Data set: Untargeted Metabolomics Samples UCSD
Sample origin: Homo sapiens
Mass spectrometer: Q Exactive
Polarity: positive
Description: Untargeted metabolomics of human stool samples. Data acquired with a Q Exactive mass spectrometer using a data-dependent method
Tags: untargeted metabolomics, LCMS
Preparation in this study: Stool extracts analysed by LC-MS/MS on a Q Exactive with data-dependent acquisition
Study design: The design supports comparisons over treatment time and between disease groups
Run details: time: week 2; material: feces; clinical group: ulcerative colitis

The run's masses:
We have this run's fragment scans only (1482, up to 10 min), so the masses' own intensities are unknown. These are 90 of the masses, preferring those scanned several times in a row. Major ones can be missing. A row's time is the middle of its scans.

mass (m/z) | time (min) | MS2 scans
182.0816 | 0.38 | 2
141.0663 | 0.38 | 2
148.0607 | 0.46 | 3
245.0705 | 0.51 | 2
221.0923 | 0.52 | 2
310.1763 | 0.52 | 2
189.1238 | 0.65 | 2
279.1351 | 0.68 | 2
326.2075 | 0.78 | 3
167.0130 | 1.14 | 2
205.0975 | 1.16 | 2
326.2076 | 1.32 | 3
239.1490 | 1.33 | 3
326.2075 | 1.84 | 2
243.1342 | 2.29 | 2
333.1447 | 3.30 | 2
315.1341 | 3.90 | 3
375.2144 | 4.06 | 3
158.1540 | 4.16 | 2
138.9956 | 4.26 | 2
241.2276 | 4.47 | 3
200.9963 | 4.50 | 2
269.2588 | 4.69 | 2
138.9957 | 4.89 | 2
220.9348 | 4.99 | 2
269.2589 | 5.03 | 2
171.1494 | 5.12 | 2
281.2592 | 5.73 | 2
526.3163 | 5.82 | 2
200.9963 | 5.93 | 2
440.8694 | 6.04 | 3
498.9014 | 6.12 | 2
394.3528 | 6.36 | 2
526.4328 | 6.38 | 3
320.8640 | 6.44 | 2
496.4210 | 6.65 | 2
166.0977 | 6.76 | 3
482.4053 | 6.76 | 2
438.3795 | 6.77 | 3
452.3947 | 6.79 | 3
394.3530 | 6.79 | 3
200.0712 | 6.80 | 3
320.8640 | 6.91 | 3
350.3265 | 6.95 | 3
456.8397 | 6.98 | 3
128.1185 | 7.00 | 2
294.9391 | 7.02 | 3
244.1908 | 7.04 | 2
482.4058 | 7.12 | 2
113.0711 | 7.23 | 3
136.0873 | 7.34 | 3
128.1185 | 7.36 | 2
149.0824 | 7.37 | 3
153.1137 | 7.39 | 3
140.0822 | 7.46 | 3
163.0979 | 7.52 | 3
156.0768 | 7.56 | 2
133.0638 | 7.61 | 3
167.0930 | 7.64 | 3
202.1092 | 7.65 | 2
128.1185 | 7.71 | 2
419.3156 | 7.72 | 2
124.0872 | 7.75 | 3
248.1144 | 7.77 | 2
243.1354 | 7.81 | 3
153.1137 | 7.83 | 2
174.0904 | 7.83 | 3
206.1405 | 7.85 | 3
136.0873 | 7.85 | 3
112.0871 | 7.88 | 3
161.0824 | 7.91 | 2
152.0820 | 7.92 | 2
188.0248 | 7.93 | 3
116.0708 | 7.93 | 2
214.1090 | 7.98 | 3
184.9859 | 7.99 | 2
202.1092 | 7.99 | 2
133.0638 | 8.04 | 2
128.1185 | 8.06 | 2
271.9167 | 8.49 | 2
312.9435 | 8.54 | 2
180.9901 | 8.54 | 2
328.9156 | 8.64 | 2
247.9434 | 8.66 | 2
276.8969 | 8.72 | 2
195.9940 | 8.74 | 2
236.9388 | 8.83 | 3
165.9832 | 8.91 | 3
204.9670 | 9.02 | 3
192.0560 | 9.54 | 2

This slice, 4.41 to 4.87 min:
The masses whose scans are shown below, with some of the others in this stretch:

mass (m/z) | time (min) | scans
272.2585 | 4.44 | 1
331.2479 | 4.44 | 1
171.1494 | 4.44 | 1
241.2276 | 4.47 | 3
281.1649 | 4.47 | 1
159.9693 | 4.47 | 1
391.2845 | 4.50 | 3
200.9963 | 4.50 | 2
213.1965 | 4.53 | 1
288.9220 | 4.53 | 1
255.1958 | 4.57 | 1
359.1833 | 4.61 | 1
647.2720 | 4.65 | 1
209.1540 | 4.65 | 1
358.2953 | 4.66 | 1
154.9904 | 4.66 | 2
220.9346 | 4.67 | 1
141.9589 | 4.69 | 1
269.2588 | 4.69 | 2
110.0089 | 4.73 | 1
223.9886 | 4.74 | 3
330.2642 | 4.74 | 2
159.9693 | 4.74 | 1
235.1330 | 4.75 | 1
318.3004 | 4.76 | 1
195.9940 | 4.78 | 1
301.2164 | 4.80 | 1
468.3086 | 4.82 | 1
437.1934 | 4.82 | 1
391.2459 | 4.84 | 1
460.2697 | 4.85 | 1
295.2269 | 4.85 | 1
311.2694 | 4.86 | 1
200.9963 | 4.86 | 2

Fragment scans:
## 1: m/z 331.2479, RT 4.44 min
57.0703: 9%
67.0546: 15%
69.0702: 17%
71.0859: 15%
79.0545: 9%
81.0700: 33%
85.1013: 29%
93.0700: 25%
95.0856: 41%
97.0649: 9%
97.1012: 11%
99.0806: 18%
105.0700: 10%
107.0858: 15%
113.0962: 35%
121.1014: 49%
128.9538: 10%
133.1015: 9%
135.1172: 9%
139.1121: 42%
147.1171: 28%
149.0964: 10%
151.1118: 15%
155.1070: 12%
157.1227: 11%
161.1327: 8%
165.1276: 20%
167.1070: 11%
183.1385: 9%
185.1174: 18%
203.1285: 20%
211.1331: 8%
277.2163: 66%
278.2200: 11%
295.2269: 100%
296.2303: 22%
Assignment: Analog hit: FA 18:1;O2 | [M+H]+ | delta +15.9949 | +O. Formula C18H34O5, [M+H]+. The scaffold is a hypothesis.
Peak formulas, by exact mass:
  57.0703 C4H9+
  67.0546 C5H7+
  69.0702 C5H9+
  71.0859 C5H11+
  79.0545 C6H7+
  81.0700 C6H9+
  85.1013 C6H13+
  93.0700 C7H9+
  95.0856 C7H11+
  97.0649 C6H9O+
  97.1012 C7H13+
  99.0806 C6H11O+
  107.0858 C8H11+
  113.0962 C7H13O+
  121.1014 C9H13+
  133.1015 C10H13+
  135.1172 C10H15+
  139.1121 C9H15O+ (loss of C9H20O4)
  147.1171 C11H15+
  149.0964 C10H13O+
  151.1118 C10H15O+
  161.1327 C12H17+
  165.1276 C11H17O+
  167.1070 C10H15O2+
  183.1385 C11H19O2+ (loss of C7H16O3)
  203.1285 C10H19O4+ (loss of C8H16O)
  277.2163 C18H29O2+ (loss of 3 H2O)
  295.2269 C18H31O3+ (loss of 2 H2O)

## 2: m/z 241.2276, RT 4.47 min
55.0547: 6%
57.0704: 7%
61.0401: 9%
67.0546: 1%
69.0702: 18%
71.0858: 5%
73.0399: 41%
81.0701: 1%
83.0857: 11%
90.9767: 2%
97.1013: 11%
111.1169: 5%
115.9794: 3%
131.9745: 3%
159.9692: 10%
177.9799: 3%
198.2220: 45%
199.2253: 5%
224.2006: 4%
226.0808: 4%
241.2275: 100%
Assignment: Likely formula C14H28N2O ([M+H]+, ion C14H29N2O+). Confidence 0.90.
Peak formulas, by exact mass:
  55.0547 C4H7+ (loss of C10H22N2O)
  57.0704 C4H9+ (loss of C10H20N2O)
  69.0702 C5H9+ (loss of C9H20N2O)
  71.0858 C5H11+ (loss of C9H18N2O)
  73.0399 C2H5N2O+ (loss of C12H24)
  83.0857 C6H11+ (loss of C8H18N2O)
  97.1013 C7H13+ (loss of C7H16N2O)
  111.1169 C8H15+ (loss of C6H14N2O)
  198.2220 C13H28N+ (loss of HNCO)
  224.2006 C14H26NO+ (loss of NH3)
  241.2275 C14H29N2O+ precursor
Chance of each structure for C14H28N2O [M+H]+:
  5,5-dipentyl-1,3-diazinan-2-one, CCCCCC1(CCCCC)CNC(=O)NC1 (8%)
  4-undecylimidazolidin-2-one, CCCCCCCCCCCC1CNC(=O)N1 (8%)
  something else (84%)

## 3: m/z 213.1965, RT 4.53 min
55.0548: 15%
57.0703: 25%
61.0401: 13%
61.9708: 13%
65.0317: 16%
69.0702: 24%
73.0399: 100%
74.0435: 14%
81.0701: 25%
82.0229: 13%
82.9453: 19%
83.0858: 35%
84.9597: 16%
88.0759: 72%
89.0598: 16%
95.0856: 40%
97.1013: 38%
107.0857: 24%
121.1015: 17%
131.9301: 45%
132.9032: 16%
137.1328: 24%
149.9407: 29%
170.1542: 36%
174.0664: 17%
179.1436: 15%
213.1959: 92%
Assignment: Likely formula C12H24N2O ([M+H]+, ion C12H25N2O+). Confidence 0.91.
Peak formulas, by exact mass:
  55.0548 C4H7+ (loss of C8H18N2O)
  57.0703 C4H9+ (loss of C8H16N2O)
  69.0702 C5H9+ (loss of C7H16N2O)
  73.0399 C2H5N2O+ (loss of C10H20)
  81.0701 C6H9+ (loss of C6H16N2O)
  83.0858 C6H11+ (loss of C6H14N2O)
  88.0759 C4H10NO+ (loss of C8H15N)
  95.0856 C7H11+ (loss of C5H14N2O)
  97.1013 C7H13+ (loss of C5H12N2O)
  107.0857 C8H11+
  121.1015 C9H13+
  137.1328 C10H17+ (loss of C2H8N2O)
  170.1542 C10H20NO+ (loss of C2H5N)
  213.1959 C12H25N2O+ precursor

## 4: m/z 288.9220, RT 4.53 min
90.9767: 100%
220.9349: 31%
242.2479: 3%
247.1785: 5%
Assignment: Likely inorganic or metal-containing ion. A better scan would help confirm this. Confidence 0.78.

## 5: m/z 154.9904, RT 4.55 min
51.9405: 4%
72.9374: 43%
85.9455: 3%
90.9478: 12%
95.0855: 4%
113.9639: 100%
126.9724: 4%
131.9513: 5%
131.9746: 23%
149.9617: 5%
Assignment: Likely inorganic or metal-containing ion. Confidence 0.80.

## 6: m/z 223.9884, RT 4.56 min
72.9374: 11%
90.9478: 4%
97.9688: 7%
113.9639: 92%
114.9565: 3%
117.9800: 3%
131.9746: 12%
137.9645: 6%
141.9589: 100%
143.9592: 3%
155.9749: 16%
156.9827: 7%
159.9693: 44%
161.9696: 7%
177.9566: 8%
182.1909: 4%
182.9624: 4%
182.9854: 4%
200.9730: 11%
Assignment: Likely inorganic or metal-containing ion. Confidence 0.80.

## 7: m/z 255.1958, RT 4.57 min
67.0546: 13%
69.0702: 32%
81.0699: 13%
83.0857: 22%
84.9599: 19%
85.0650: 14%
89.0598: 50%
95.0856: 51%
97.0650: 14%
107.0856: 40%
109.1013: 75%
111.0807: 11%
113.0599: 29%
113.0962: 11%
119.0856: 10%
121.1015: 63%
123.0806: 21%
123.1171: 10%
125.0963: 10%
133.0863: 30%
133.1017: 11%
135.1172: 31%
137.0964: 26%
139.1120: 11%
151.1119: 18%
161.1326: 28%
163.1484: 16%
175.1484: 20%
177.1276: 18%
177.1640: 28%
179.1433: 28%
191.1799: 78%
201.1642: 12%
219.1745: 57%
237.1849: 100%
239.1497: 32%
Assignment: Composition C15H27O3+; not identified further. Confidence 1.00.
Peak formulas, by exact mass:
  67.0546 C5H7+ (loss of C10H20O3)
  69.0702 C5H9+ (loss of C10H18O3)
  81.0699 C6H9+ (loss of C9H18O3)
  83.0857 C6H11+ (loss of C9H16O3)
  85.0650 C5H9O+ (loss of C10H18O2)
  95.0856 C7H11+ (loss of C8H16O3)
  97.0650 C6H9O+ (loss of C9H18O2)
  107.0856 C8H11+ (loss of C7H16O3)
  109.1013 C8H13+ (loss of C7H14O3)
  111.0807 C7H11O+ (loss of C8H16O2)
  113.0599 C6H9O2+ (loss of C9H18O)
  113.0962 C7H13O+ (loss of C8H14O2)
  119.0856 C9H11+
  121.1015 C9H13+ (loss of C6H14O3)
  123.0806 C8H11O+ (loss of C7H16O2)
  123.1171 C9H15+ (loss of C6H12O3)
  125.0963 C8H13O+ (loss of C7H14O2)
  133.1017 C10H13+
  135.1172 C10H15+ (loss of C5H12O3)
  137.0964 C9H13O+ (loss of C6H14O2)
  139.1120 C9H15O+ (loss of C6H12O2)
  151.1119 C10H15O+ (loss of C5H12O2)
  161.1326 C12H17+
  163.1484 C12H19+ (loss of C3H8O3)
  175.1484 C13H19+
  177.1276 C12H17O+
  177.1640 C13H21+ (loss of C2H6O3)
  179.1433 C12H19O+ (loss of C3H8O2)
  191.1799 C14H23+ (loss of CH2O2 + H2O)
  201.1642 C15H21+ (loss of 3 H2O)
  219.1745 C15H23O+ (loss of 2 H2O)
  237.1849 C15H25O2+ (loss of H2O)

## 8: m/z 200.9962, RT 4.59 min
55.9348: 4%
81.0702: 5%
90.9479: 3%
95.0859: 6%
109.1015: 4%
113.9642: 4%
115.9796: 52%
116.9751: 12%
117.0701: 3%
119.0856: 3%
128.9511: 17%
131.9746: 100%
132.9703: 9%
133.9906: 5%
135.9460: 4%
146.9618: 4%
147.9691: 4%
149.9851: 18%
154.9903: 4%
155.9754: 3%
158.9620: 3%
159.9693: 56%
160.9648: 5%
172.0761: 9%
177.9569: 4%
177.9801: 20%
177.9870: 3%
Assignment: Likely inorganic or metal-containing ion. Confidence 0.80.

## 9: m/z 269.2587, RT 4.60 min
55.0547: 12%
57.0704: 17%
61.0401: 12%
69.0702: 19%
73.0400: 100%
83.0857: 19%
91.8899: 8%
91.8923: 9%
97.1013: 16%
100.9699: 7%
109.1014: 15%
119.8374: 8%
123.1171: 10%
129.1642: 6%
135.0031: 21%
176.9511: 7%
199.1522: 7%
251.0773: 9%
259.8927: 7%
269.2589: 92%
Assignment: Tentative composition C16H33N2O+. Confidence 0.62.
Peak formulas, by exact mass:
  55.0547 C4H7+
  57.0704 C4H9+
  69.0702 C5H9+
  73.0400 C2H5N2O+ (loss of C14H28)
  83.0857 C6H11+ (loss of C10H22N2O)
  97.1013 C7H13+ (loss of C9H20N2O)
  109.1014 C8H13+ (loss of C8H20N2O)
  123.1171 C9H15+ (loss of C7H18N2O)
  129.1642 C9H21+ (loss of C7H12N2O)
  269.2589 C16H33N2O+ precursor

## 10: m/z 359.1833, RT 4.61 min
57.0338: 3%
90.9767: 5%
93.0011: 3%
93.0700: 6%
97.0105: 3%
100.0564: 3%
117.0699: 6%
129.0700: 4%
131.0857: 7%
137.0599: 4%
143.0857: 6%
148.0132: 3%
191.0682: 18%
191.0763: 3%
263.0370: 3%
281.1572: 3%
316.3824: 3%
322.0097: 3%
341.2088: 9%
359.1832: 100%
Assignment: Tentative composition C19H28NaO5+. Confidence 0.56.
Peak formulas, by exact mass:
  57.0338 C3H5O+
  93.0700 C7H9+
  117.0699 C9H9+
  129.0700 C10H9+
  131.0857 C10H11+
  137.0599 C8H9O2+
  143.0857 C11H11+
  148.0132 C6H5NaO3+•
  191.0682 C9H12NaO3+ (loss of C10H16O2)
  359.1832 C19H28NaO5+ precursor
Chance of each structure for C19H28O5 [M+Na]+:
  C=C(C(=O)OC)C1CCC(C)C(CCC(C)=O)=CC1COC(C)=O (10%)
  something else (90%)

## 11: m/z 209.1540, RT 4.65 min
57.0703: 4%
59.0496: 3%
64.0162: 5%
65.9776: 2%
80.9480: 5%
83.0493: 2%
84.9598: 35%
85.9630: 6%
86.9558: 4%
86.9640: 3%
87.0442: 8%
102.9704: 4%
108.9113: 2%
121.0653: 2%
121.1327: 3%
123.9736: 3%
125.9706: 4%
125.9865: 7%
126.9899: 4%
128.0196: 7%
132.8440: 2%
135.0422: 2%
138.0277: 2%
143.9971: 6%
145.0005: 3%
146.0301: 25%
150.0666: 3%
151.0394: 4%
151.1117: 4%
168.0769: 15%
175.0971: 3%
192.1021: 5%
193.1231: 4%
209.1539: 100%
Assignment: Tentative composition C13H21O2+. The call may need more than this one scan.

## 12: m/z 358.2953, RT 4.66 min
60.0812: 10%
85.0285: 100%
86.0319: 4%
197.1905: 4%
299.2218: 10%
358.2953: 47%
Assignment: Lipid: CAR 13:0 (C20H39NO4, [M+H]+). The spectrum gives chain length, not branching or attachment site.
Peak formulas, by exact mass:
  60.0812 C3H10N+
  85.0285 C4H5O2+
  197.1905 C13H25O+ (loss of C7H15NO3)
  299.2218 C17H31O4+ (loss of C3H9N)
  358.2953 C20H40NO4+ precursor

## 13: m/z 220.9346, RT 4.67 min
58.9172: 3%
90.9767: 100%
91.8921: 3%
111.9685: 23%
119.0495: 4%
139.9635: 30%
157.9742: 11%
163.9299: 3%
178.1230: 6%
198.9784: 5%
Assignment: Likely inorganic or metal-containing ion. Confidence 0.80.

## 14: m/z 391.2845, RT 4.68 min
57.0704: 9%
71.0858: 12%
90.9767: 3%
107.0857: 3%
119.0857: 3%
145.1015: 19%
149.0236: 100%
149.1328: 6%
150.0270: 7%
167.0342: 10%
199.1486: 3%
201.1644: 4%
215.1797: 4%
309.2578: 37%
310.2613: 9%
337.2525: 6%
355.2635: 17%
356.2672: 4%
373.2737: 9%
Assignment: C24H38O4, [M+H]+: 12-Ketolithocholic acid or an isomer (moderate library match). CC(CCC(=O)O)C1CCC2C3CCC4CC(O)CCC4(C)C3CC(=O)C12C. Class: Lipids and lipid-like molecules > Steroids and steroid derivatives.
Peak formulas, by exact mass:
  107.0857 C8H11+
  119.0857 C9H11+
  145.1015 C11H13+
  149.0236 C8H5O3+
  149.1328 C11H17+
  167.0342 C8H7O4+
  199.1486 C15H19+ (loss of C9H20O4)
  201.1644 C15H21+ (loss of C9H18O4)
  215.1797 C16H23+ (loss of C8H16O4)
  309.2578 C23H33+
  337.2525 C24H33O+ (loss of 3 H2O)
  355.2635 C24H35O2+ (loss of 2 H2O)
  373.2737 C24H37O3+ (loss of H2O)

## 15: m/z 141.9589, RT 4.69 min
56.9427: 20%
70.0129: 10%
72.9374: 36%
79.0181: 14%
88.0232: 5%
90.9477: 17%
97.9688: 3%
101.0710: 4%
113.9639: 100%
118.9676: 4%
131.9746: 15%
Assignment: Likely inorganic or metal-containing ion. Confidence 0.80.

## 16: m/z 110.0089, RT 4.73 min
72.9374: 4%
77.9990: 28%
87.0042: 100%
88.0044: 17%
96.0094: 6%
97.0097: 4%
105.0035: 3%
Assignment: Probably not a sample metabolite as such: magnesium adduct ion, MgC3H4NO2+. Confidence 0.94.

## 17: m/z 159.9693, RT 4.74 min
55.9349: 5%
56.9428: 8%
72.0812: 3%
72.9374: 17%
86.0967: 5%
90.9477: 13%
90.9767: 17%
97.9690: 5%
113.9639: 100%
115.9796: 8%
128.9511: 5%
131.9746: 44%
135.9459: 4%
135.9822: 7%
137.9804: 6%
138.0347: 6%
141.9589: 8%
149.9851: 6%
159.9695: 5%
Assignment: Likely inorganic or metal-containing ion. Confidence 0.80.

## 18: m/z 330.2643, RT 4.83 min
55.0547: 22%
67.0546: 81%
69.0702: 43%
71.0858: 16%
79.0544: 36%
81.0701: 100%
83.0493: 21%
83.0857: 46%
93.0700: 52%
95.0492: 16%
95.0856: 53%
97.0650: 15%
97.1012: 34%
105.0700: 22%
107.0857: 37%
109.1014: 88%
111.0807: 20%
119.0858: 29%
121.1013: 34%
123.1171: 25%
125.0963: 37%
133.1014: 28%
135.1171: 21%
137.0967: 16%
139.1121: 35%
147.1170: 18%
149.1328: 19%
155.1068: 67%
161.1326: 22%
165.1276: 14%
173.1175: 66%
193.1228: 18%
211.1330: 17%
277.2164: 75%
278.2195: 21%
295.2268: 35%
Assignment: Composition C18H36NO4+; not identified further. Confidence 1.00.
Peak formulas, by exact mass:
  55.0547 C4H7+
  67.0546 C5H7+
  69.0702 C5H9+
  71.0858 C5H11+
  79.0544 C6H7+
  81.0701 C6H9+
  83.0493 C5H7O+
  83.0857 C6H11+
  93.0700 C7H9+
  95.0492 C6H7O+
  95.0856 C7H11+
  97.0650 C6H9O+
  97.1012 C7H13+
  105.0700 C8H9+
  107.0857 C8H11+
  109.1014 C8H13+
  111.0807 C7H11O+
  119.0858 C9H11+
  121.1013 C9H13+
  123.1171 C9H15+
  125.0963 C8H13O+
  133.1014 C10H13+
  135.1171 C10H15+
  137.0967 C9H13O+
  139.1121 C9H15O+ (loss of C9H21NO3)
  147.1170 C11H15+
  149.1328 C11H17+
  155.1068 C9H15O2+ (loss of C9H21NO2)
  161.1326 C12H17+
  165.1276 C11H17O+
  173.1175 C9H17O3+ (loss of C9H19NO)
  277.2164 C18H29O2+ (loss of 2 H2O + NH3)
  295.2268 C18H31O3+ (loss of H2O + NH3)

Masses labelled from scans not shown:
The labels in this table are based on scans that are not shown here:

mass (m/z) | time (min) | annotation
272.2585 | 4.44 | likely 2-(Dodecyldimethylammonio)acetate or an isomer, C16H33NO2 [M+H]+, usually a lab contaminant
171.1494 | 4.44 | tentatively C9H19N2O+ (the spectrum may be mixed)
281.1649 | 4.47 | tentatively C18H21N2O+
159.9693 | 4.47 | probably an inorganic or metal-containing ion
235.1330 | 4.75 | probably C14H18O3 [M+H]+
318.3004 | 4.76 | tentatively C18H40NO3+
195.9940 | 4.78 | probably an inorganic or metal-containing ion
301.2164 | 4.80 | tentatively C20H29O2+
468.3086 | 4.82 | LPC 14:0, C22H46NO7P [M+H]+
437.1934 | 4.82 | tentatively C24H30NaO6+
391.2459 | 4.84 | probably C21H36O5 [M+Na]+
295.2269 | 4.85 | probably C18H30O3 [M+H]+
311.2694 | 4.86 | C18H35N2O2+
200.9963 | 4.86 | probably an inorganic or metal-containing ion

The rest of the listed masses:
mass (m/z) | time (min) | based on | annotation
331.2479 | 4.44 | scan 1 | probably C18H34O5 [M+H]+
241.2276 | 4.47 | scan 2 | probably C14H28N2O [M+H]+
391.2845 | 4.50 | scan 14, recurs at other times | tentatively 12-Ketolithocholic acid or an isomer, C24H38O4 [M+H]+ (perhaps background, or a peak's tail)
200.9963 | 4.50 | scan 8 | probably an inorganic or metal-containing ion
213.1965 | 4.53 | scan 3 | probably C12H24N2O [M+H]+
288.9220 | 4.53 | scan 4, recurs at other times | probably an inorganic or metal-containing ion (perhaps background, or a peak's tail)
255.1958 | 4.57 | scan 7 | C15H27O3+
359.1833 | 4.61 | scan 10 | tentatively C19H28NaO5+
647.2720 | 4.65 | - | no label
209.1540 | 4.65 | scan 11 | tentatively C13H21O2+
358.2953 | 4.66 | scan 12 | CAR 13:0, C20H39NO4 [M+H]+
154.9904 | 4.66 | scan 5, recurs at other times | probably an inorganic or metal-containing ion (perhaps background, or a peak's tail)
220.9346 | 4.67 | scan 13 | probably an inorganic or metal-containing ion
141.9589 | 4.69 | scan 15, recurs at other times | probably an inorganic or metal-containing ion (perhaps background, or a peak's tail)
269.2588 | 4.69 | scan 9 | tentatively C16H33N2O+
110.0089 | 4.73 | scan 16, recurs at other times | probably a magnesium adduct ion (perhaps background, or a peak's tail)
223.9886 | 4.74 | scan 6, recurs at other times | probably an inorganic or metal-containing ion (perhaps background, or a peak's tail)
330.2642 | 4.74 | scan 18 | C18H36NO4+
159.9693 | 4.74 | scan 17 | probably an inorganic or metal-containing ion
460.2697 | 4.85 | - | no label